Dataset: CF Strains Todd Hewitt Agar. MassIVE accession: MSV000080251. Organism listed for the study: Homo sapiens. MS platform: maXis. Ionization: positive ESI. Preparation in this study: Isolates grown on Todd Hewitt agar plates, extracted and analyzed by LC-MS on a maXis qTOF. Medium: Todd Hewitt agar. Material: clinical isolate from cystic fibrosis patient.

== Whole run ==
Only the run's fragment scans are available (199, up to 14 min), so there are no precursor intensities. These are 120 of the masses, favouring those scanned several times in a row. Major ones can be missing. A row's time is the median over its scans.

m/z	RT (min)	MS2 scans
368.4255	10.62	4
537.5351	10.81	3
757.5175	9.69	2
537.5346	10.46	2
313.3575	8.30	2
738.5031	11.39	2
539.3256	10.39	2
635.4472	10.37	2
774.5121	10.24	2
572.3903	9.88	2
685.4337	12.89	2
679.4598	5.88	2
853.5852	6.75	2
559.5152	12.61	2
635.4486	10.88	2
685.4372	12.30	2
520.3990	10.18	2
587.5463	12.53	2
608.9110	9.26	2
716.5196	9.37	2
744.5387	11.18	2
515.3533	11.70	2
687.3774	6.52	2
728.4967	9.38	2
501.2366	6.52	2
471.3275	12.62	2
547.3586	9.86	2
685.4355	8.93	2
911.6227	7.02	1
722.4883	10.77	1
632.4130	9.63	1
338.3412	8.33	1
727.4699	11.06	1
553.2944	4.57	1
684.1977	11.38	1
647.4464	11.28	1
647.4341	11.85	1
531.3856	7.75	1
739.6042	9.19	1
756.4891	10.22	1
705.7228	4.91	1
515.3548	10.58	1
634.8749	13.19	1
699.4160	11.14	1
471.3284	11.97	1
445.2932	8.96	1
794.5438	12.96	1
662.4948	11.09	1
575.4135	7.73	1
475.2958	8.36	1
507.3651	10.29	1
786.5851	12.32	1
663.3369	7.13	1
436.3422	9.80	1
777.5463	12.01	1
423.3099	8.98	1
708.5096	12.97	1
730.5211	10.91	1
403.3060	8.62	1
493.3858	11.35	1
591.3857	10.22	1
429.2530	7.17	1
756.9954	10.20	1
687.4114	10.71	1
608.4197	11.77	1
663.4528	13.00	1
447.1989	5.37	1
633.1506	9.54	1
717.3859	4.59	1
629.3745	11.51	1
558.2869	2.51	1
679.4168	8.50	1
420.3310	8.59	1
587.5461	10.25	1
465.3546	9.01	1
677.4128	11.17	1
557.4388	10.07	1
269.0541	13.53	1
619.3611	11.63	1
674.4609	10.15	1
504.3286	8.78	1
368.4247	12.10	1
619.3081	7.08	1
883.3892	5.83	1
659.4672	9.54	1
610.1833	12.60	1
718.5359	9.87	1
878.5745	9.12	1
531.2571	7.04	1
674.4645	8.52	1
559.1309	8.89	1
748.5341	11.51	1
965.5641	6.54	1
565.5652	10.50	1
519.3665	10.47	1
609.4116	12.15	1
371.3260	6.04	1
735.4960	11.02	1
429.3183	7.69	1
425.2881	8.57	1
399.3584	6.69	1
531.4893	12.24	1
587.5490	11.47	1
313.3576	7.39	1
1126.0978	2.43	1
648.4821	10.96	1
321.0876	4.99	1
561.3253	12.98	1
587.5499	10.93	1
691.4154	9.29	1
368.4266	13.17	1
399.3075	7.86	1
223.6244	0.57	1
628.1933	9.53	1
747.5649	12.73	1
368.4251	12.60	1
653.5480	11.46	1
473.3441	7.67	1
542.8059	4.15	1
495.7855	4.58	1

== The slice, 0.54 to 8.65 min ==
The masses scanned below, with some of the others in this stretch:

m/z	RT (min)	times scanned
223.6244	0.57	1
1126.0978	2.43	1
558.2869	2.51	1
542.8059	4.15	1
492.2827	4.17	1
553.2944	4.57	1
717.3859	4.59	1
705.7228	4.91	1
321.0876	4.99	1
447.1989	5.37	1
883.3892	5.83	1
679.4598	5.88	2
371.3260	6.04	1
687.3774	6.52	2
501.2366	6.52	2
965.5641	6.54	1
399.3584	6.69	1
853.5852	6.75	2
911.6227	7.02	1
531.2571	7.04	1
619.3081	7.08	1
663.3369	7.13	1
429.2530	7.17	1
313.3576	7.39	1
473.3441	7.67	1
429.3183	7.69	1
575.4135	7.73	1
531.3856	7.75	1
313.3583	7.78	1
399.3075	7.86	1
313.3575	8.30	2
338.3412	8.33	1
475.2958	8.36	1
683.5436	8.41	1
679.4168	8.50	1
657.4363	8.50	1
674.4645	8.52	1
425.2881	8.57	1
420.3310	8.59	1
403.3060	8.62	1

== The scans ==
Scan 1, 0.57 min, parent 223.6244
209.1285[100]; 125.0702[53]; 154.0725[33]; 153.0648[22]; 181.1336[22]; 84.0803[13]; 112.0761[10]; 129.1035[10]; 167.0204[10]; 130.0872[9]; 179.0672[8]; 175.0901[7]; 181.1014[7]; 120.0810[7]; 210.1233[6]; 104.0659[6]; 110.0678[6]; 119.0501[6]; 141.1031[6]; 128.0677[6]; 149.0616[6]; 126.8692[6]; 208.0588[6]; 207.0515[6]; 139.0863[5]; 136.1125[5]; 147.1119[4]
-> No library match. Formula: undetermined.

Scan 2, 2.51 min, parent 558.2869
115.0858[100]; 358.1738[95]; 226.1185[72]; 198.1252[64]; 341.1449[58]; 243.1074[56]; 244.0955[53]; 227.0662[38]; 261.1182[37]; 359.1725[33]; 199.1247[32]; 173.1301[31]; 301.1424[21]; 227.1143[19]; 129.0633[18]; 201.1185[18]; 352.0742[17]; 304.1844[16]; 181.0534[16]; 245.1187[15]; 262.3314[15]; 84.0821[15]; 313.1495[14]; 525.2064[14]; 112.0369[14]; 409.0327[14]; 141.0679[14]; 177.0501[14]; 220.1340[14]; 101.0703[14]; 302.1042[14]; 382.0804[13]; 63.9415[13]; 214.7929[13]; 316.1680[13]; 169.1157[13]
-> Likely formula C23H39N7O9 ([M+H]+, ion C23H40N7O9+). A better scan would help confirm this.
Chance of each structure for C23H39N7O9 [M+H]+: CC(C)CC(NC(=O)C(N)CO)C(=O)N1CCCC1C(=O)NC(CCC(N)=O)C(=O)NC(CC(N)=O)C(=O)O: 0.10 | CCC(C)C(NC(=O)C(N)CO)C(=O)N1CCCC1C(=O)NC(CCC(N)=O)C(=O)NC(CC(N)=O)C(=O)O (in silico): 0.05 | none of these: 0.85
Annotated peaks: 358.1738 C14H24N5O6+ | 341.1449 C14H21N4O6+ | 304.1844 C13H26N3O5+ | 261.1182 C9H17N4O5+ | 244.0955 C14H14NO3+ | 226.1185 C10H16N3O3+ | 220.1340 C13H18NO2+ | 115.0858 C5H11N2O+ | 101.0703 C4H9N2O+

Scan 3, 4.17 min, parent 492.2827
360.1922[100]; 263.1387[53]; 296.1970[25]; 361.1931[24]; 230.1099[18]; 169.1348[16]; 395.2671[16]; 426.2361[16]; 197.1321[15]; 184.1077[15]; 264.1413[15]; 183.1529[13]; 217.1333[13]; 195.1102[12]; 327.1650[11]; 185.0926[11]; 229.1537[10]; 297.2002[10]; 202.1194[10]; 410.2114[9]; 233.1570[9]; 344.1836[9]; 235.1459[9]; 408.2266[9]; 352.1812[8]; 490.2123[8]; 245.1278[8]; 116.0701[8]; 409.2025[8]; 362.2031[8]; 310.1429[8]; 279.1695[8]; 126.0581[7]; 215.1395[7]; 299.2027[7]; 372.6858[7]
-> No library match. Formula: undetermined. Fragments with one fitting formula: 116.0701 C5H10NO2+.

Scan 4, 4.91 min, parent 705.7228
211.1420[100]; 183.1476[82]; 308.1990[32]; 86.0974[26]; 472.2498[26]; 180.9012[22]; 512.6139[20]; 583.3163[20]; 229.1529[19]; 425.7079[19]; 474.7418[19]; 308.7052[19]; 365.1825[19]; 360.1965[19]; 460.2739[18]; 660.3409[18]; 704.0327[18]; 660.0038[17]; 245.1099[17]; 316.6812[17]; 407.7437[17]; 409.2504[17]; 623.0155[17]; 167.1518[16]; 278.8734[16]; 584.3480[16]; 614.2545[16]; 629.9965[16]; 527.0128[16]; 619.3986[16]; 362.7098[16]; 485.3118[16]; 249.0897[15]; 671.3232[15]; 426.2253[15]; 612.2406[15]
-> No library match. Ranked ion formulas (unconfirmed): C46H93N2O2+, score 0.28. Fragments with one fitting formula: 86.0974 C5H12N+.

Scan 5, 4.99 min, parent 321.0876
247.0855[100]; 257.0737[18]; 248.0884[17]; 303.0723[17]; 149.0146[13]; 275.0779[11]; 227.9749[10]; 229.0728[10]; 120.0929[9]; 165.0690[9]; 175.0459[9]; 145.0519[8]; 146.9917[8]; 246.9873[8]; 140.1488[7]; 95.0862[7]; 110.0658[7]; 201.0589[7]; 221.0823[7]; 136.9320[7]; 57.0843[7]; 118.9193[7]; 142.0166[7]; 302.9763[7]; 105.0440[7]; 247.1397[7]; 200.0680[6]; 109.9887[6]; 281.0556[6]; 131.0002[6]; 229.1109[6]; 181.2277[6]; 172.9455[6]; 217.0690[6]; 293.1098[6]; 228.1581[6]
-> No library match. Formula: undetermined. Precursor loses C2H2O3 to 247.0855. Fragments with one fitting formula: 95.0862 C7H11+.

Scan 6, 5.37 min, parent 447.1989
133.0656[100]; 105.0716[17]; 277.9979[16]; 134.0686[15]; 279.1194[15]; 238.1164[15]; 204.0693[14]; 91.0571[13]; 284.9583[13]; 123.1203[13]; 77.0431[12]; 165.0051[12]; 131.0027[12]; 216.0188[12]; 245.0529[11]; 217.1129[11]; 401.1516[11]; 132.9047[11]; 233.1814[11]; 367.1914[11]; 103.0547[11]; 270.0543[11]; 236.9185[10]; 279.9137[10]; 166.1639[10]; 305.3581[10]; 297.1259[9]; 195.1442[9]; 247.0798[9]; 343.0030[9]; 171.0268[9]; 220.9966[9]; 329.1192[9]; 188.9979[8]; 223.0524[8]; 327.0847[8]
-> Best ion formula, uncertain: C24H31O8+. A better scan would help confirm this. Much of the strong signal is not assigned to this ion.

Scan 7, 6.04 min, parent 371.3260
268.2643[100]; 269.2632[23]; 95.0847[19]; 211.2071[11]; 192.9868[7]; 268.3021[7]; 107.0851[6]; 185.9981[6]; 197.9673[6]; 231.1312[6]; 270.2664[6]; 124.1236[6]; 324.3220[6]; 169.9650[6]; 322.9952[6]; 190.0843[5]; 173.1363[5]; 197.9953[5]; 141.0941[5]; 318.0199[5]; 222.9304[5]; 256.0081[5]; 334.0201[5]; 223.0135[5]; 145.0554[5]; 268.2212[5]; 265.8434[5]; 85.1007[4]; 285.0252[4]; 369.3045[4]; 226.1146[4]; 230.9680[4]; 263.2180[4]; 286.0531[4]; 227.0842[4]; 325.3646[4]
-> Best ion formula, uncertain: C21H43N2O3+.
Annotated peaks: 268.2643 C17H34NO+ loss of C4H9NO2 | 107.0851 C8H11+ | 95.0847 C7H11+ | 85.1007 C6H13+

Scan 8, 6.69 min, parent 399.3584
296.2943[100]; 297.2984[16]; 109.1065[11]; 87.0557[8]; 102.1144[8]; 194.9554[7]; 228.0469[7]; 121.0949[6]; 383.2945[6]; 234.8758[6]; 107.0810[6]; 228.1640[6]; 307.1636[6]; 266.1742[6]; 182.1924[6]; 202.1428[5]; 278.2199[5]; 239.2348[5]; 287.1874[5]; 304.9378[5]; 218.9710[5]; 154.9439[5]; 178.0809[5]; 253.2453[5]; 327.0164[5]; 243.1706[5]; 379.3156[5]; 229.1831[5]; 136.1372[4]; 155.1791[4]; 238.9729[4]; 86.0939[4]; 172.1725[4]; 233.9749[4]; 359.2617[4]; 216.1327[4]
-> Likely formula C23H46N2O3 ([M+H]+, ion C23H47N2O3+).
Chance of each structure for C23H46N2O3 [M+H]+: pendecamaine, CCCCCCCCCCCCCCCC(=O)NCCC[N+](C)(C)CC(=O)[O-]: 0.49 | none of these: 0.51
Annotated peaks: 296.2943 C19H38NO+ loss of C4H9NO2 | 243.1706 C12H23N2O3+ loss of C11H24 | 239.2348 C16H31O+ loss of C7H16N2O2 | 202.1428 C10H20NO3+ loss of C13H27N | 155.1791 C11H23+ | 107.0810 C3H11N2O2+ | 87.0557 C3H7N2O+

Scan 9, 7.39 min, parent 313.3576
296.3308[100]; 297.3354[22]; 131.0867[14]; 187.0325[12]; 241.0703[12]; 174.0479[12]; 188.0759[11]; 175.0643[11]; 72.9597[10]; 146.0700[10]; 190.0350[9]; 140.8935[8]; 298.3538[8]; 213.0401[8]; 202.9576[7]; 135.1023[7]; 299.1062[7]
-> Best ion formula, uncertain: C20H45N2+.

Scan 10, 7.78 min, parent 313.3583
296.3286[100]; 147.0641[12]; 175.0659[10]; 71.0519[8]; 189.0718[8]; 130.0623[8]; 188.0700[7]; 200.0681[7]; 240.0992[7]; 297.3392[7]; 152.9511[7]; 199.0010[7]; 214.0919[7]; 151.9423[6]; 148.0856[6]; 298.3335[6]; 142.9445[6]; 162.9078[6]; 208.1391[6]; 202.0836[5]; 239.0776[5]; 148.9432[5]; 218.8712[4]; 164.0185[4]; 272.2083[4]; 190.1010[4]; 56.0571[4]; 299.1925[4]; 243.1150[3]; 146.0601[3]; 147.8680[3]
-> Best ion formula, uncertain: C20H45N2+. Class: Organonitrogen compounds.
Annotated peaks: 296.3286 C20H42N+ loss of NH3

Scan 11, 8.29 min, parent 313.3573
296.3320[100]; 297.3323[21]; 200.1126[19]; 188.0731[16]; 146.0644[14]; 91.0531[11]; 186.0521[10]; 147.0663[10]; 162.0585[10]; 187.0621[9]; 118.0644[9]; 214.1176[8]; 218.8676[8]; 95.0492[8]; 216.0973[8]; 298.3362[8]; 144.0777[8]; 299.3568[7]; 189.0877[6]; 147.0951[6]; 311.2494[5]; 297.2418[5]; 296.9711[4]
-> Best ion formula, uncertain: C20H45N2+.
Annotated peaks: 296.3320 C20H42N+ loss of NH3

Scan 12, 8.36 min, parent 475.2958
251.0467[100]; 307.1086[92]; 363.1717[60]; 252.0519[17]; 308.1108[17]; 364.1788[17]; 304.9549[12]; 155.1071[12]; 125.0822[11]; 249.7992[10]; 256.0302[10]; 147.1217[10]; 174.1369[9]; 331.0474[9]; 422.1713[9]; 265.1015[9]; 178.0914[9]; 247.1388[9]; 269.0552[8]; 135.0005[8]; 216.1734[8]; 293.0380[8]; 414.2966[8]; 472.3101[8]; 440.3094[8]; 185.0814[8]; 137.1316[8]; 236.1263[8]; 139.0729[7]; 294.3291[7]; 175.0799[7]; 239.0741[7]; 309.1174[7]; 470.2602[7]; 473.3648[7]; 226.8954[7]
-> Best ion formula, uncertain: C28H44O4P+.
Chance of each structure for C28H43O4P [M+H]+: CC(C)(C)CC(C)(C)c1ccc(OP(=O)(O)Oc2ccc(C(C)(C)CC(C)(C)C)cc2)cc1: 0.19 | bis(4-octylphenyl) hydrogen phosphate, CCCCCCCCc1ccc(OP(=O)(O)Oc2ccc(CCCCCCCC)cc2)cc1: 0.05 | bis(4-tert-butylphenyl) 2-ethylhexyl phosphate, CCCCC(CC)COP(=O)(Oc1ccc(C(C)(C)C)cc1)Oc1ccc(C(C)(C)C)cc1: 0.05 | bis(2,4-ditert-butylphenyl) hydrogen phosphate, CC(C)(C)c1ccc(OP(=O)(O)Oc2ccc(C(C)(C)C)cc2C(C)(C)C)c(C(C)(C)C)c1: 0.04 | none of these: 0.67
Annotated peaks: 363.1717 C20H28O4P+ loss of C8H16 | 307.1086 C16H20O4P+ loss of C12H24 | 137.1316 C10H17+

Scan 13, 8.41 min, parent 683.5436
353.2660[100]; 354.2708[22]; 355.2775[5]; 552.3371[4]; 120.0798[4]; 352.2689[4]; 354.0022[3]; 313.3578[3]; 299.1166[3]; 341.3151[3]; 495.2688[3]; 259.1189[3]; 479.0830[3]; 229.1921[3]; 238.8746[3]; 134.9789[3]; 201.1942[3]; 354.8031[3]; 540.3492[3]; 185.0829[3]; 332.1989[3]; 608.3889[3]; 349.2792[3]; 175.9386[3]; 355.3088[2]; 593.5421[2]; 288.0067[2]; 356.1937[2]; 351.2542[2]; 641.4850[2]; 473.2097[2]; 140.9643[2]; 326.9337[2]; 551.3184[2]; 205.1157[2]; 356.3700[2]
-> Composition C38H76NaO8+; not identified further. A better scan would help confirm this.

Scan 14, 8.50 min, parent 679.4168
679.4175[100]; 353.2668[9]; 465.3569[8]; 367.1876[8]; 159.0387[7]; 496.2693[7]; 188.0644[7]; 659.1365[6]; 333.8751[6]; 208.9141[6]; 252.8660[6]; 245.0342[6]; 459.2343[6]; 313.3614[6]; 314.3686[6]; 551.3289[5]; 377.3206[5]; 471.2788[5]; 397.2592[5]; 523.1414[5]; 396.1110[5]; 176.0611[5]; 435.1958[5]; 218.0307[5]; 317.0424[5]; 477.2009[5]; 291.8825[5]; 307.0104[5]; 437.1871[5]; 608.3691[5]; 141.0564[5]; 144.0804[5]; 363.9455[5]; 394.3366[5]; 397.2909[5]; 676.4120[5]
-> Best ion formula, uncertain: C39H60NaO8+. This ion alone may not settle the call.

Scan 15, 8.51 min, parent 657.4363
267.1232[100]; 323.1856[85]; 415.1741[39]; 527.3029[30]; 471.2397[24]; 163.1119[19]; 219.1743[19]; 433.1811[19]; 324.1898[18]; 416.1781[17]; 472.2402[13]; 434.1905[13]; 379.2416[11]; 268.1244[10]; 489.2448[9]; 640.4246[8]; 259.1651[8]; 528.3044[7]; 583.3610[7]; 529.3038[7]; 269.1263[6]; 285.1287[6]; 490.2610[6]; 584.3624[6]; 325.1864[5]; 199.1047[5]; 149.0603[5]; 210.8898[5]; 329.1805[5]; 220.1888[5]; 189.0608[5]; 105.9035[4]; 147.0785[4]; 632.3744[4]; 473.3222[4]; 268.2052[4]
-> [M+H]+ of C39H60O8; best candidate, uncertain: CC(C)(C)c1cc(CCC(=O)OCC(CO)(CO)COC(=O)CCc2cc(C(C)(C)C)c(O)c(C(C)(C)C)c2)cc(C(C)(C)C)c1O. Class: Benzene and substituted derivatives.
Chance of each structure for C39H60O8 [M+H]+: CC(C)(C)c1cc(CCC(=O)OCC(CO)(CO)COC(=O)CCc2cc(C(C)(C)C)c(O)c(C(C)(C)C)c2)cc(C(C)(C)C)c1O: 0.62 | CC(C)(C)c1cc(CCC(=O)OCC(C)(COC(=O)CCc2cc(C(C)(C)C)c(O)c(C(C)(C)C)c2)C(O)O)cc(C(C)(C)C)c1O: 0.07 | none of these: 0.31
Annotated peaks: 583.3610 C35H51O7+ loss of C4H10O | 527.3029 C31H43O7+ loss of C8H18O | 489.2448 C27H37O8+ loss of C12H24 | 473.3222 C29H45O5+ loss of C10H16O3 | 471.2397 C27H35O7+ loss of C12H26O | 433.1811 C23H29O8+ | 415.1741 C23H27O7+ | 325.1864 C14H29O8+ | 323.1856 C18H27O5+ | 285.1287 C21H17O+ | 267.1232 C14H19O5+ | 219.1743 C15H23O+ | 163.1119 C11H15O+ | 149.0603 C9H9O2+

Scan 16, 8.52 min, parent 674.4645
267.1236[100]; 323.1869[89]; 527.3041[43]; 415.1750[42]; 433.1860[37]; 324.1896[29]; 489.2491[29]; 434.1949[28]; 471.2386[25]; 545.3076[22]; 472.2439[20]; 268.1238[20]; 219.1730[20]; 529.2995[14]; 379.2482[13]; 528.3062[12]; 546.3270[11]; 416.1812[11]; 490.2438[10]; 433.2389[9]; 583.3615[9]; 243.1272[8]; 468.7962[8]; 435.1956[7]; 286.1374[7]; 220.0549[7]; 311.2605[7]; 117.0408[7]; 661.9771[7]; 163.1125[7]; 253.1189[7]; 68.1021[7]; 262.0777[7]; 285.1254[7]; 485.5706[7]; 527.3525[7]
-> Elutes with scan 15, and the two masses fit one molecule, C39H60O8, as [M+H]+ there and [M+NH4]+ here. That would make the ion C39H64NO8+.
Annotated peaks: 545.3076 C31H45O8+ loss of C8H19N | 490.2438 C26H36NO8+ loss of C13H28 | 489.2491 C27H37O8+ loss of C12H27N | 433.1860 C23H29O8+ | 379.2482 C22H35O5+ | 285.1254 C21H17O+ | 267.1236 C14H19O5+ | 219.1730 C15H23O+ | 163.1125 C11H15O+

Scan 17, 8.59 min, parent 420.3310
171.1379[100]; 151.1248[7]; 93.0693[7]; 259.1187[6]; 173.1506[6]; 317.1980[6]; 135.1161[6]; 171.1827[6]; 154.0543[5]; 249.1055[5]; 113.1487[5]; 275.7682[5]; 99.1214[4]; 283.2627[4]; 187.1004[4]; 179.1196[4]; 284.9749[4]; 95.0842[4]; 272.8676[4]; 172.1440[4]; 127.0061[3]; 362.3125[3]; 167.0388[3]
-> [M+NH4]+ of C22H42O6; a weak lead is Triethylene glycol bis(2-ethylhexanoate), CCCCC(CC)C(=O)OCCOCCOCCOC(=O)C(CC)CCCC or something close to it.
Chance of each structure for C22H42O6 [M+NH4]+: Triethylene glycol bis(2-ethylhexanoate), CCCCC(CC)C(=O)OCCOCCOCCOC(=O)C(CC)CCCC: 0.18 | none of these: 0.82
Annotated peaks: 283.2627 C18H35O2+ loss of C4H11NO4 | 171.1379 C10H19O2+ | 135.1161 C10H15+ | 93.0693 C7H9+

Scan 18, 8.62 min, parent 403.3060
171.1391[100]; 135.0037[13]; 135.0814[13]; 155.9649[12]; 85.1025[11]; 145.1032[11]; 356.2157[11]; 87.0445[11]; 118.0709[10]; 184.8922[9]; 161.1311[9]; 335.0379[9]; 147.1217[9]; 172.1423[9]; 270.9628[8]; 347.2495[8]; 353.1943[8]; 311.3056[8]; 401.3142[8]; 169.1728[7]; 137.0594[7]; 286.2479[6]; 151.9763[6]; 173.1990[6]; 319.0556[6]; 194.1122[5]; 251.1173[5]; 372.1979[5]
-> Elutes with scan 17, and the two masses fit one molecule, C22H42O6, as [M+NH4]+ there and [M+H]+ here. So this ion is probably C22H43O6+.

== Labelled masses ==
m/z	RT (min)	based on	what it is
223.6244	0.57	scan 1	not assigned
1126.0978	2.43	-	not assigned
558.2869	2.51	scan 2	probably C23H39N7O9 [M+H]+
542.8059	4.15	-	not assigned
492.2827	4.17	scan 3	not assigned
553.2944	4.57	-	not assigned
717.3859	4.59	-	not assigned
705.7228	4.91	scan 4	not assigned
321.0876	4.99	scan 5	not assigned
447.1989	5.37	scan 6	tentatively C24H31O8+ (the spectrum may be mixed)
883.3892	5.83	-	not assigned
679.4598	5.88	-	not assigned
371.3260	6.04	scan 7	tentatively C21H43N2O3+
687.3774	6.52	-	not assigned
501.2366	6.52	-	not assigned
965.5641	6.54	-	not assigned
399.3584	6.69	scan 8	probably C23H46N2O3 [M+H]+
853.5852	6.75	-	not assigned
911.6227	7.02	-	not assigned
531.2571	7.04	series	probably a PEG-type polymer or detergent, in a series with steps of C2H4O
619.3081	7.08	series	probably a PEG-type polymer or detergent, in a series with steps of C2H4O
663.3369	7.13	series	probably a PEG-type polymer or detergent, in a series with steps of C2H4O
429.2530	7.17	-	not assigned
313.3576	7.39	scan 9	tentatively C20H45N2+
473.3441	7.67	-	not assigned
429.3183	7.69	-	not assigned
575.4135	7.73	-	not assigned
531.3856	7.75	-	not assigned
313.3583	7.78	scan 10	tentatively C20H45N2+
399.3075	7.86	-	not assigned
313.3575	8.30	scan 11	tentatively C20H45N2+
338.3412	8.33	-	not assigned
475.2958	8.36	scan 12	tentatively C28H44O4P+
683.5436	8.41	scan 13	probably C38H76NaO8+
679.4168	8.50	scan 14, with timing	probably [M+Na]+ of the molecule that gives 657.4363 (C39H60O8), usually a lab contaminant
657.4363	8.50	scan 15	tentatively CC(C)(C)c1cc(CCC(=O)OCC(CO)(CO)COC(=O)CCc2cc(C(C)(C)C)c(O)c(C(C)(C)C)c2)cc(C(C)(C)C)c1O, C39H60O8 [M+H]+, usually a lab contaminant
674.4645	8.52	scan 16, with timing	probably [M+NH4]+ of the molecule that gives 657.4363 (C39H60O8), usually a lab contaminant
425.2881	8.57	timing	probably [M+Na]+ of the molecule that gives 420.3310 (tentatively Triethylene glycol bis(2-ethylhexanoate) or an isomer), usually a lab contaminant
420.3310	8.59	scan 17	tentatively Triethylene glycol bis(2-ethylhexanoate) or an isomer, C22H42O6 [M+NH4]+, usually a lab contaminant
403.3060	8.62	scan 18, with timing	probably [M+H]+ of the molecule that gives 420.3310 (tentatively Triethylene glycol bis(2-ethylhexanoate) or an isomer), usually a lab contaminant

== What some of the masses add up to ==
- At 8.50 min, 3 masses probably come from one molecule, tentatively CC(C)(C)c1cc(CCC(=O)OCC(CO)(CO)COC(=O)CCc2cc(C(C)(C)C)c(O)c(C(C)(C)C)c2)cc(C(C)(C)C)c1O (C39H60O8), usually a lab contaminant: 657.4363 [M+H]+, 679.4168 [M+Na]+ and 674.4645 [M+NH4]+.
- At 8.59 min, 3 masses probably come from one molecule, tentatively Triethylene glycol bis(2-ethylhexanoate) or an isomer (C22H42O6), usually a lab contaminant: 420.3310 [M+NH4]+, 403.3060 [M+H]+ and 425.2881 [M+Na]+.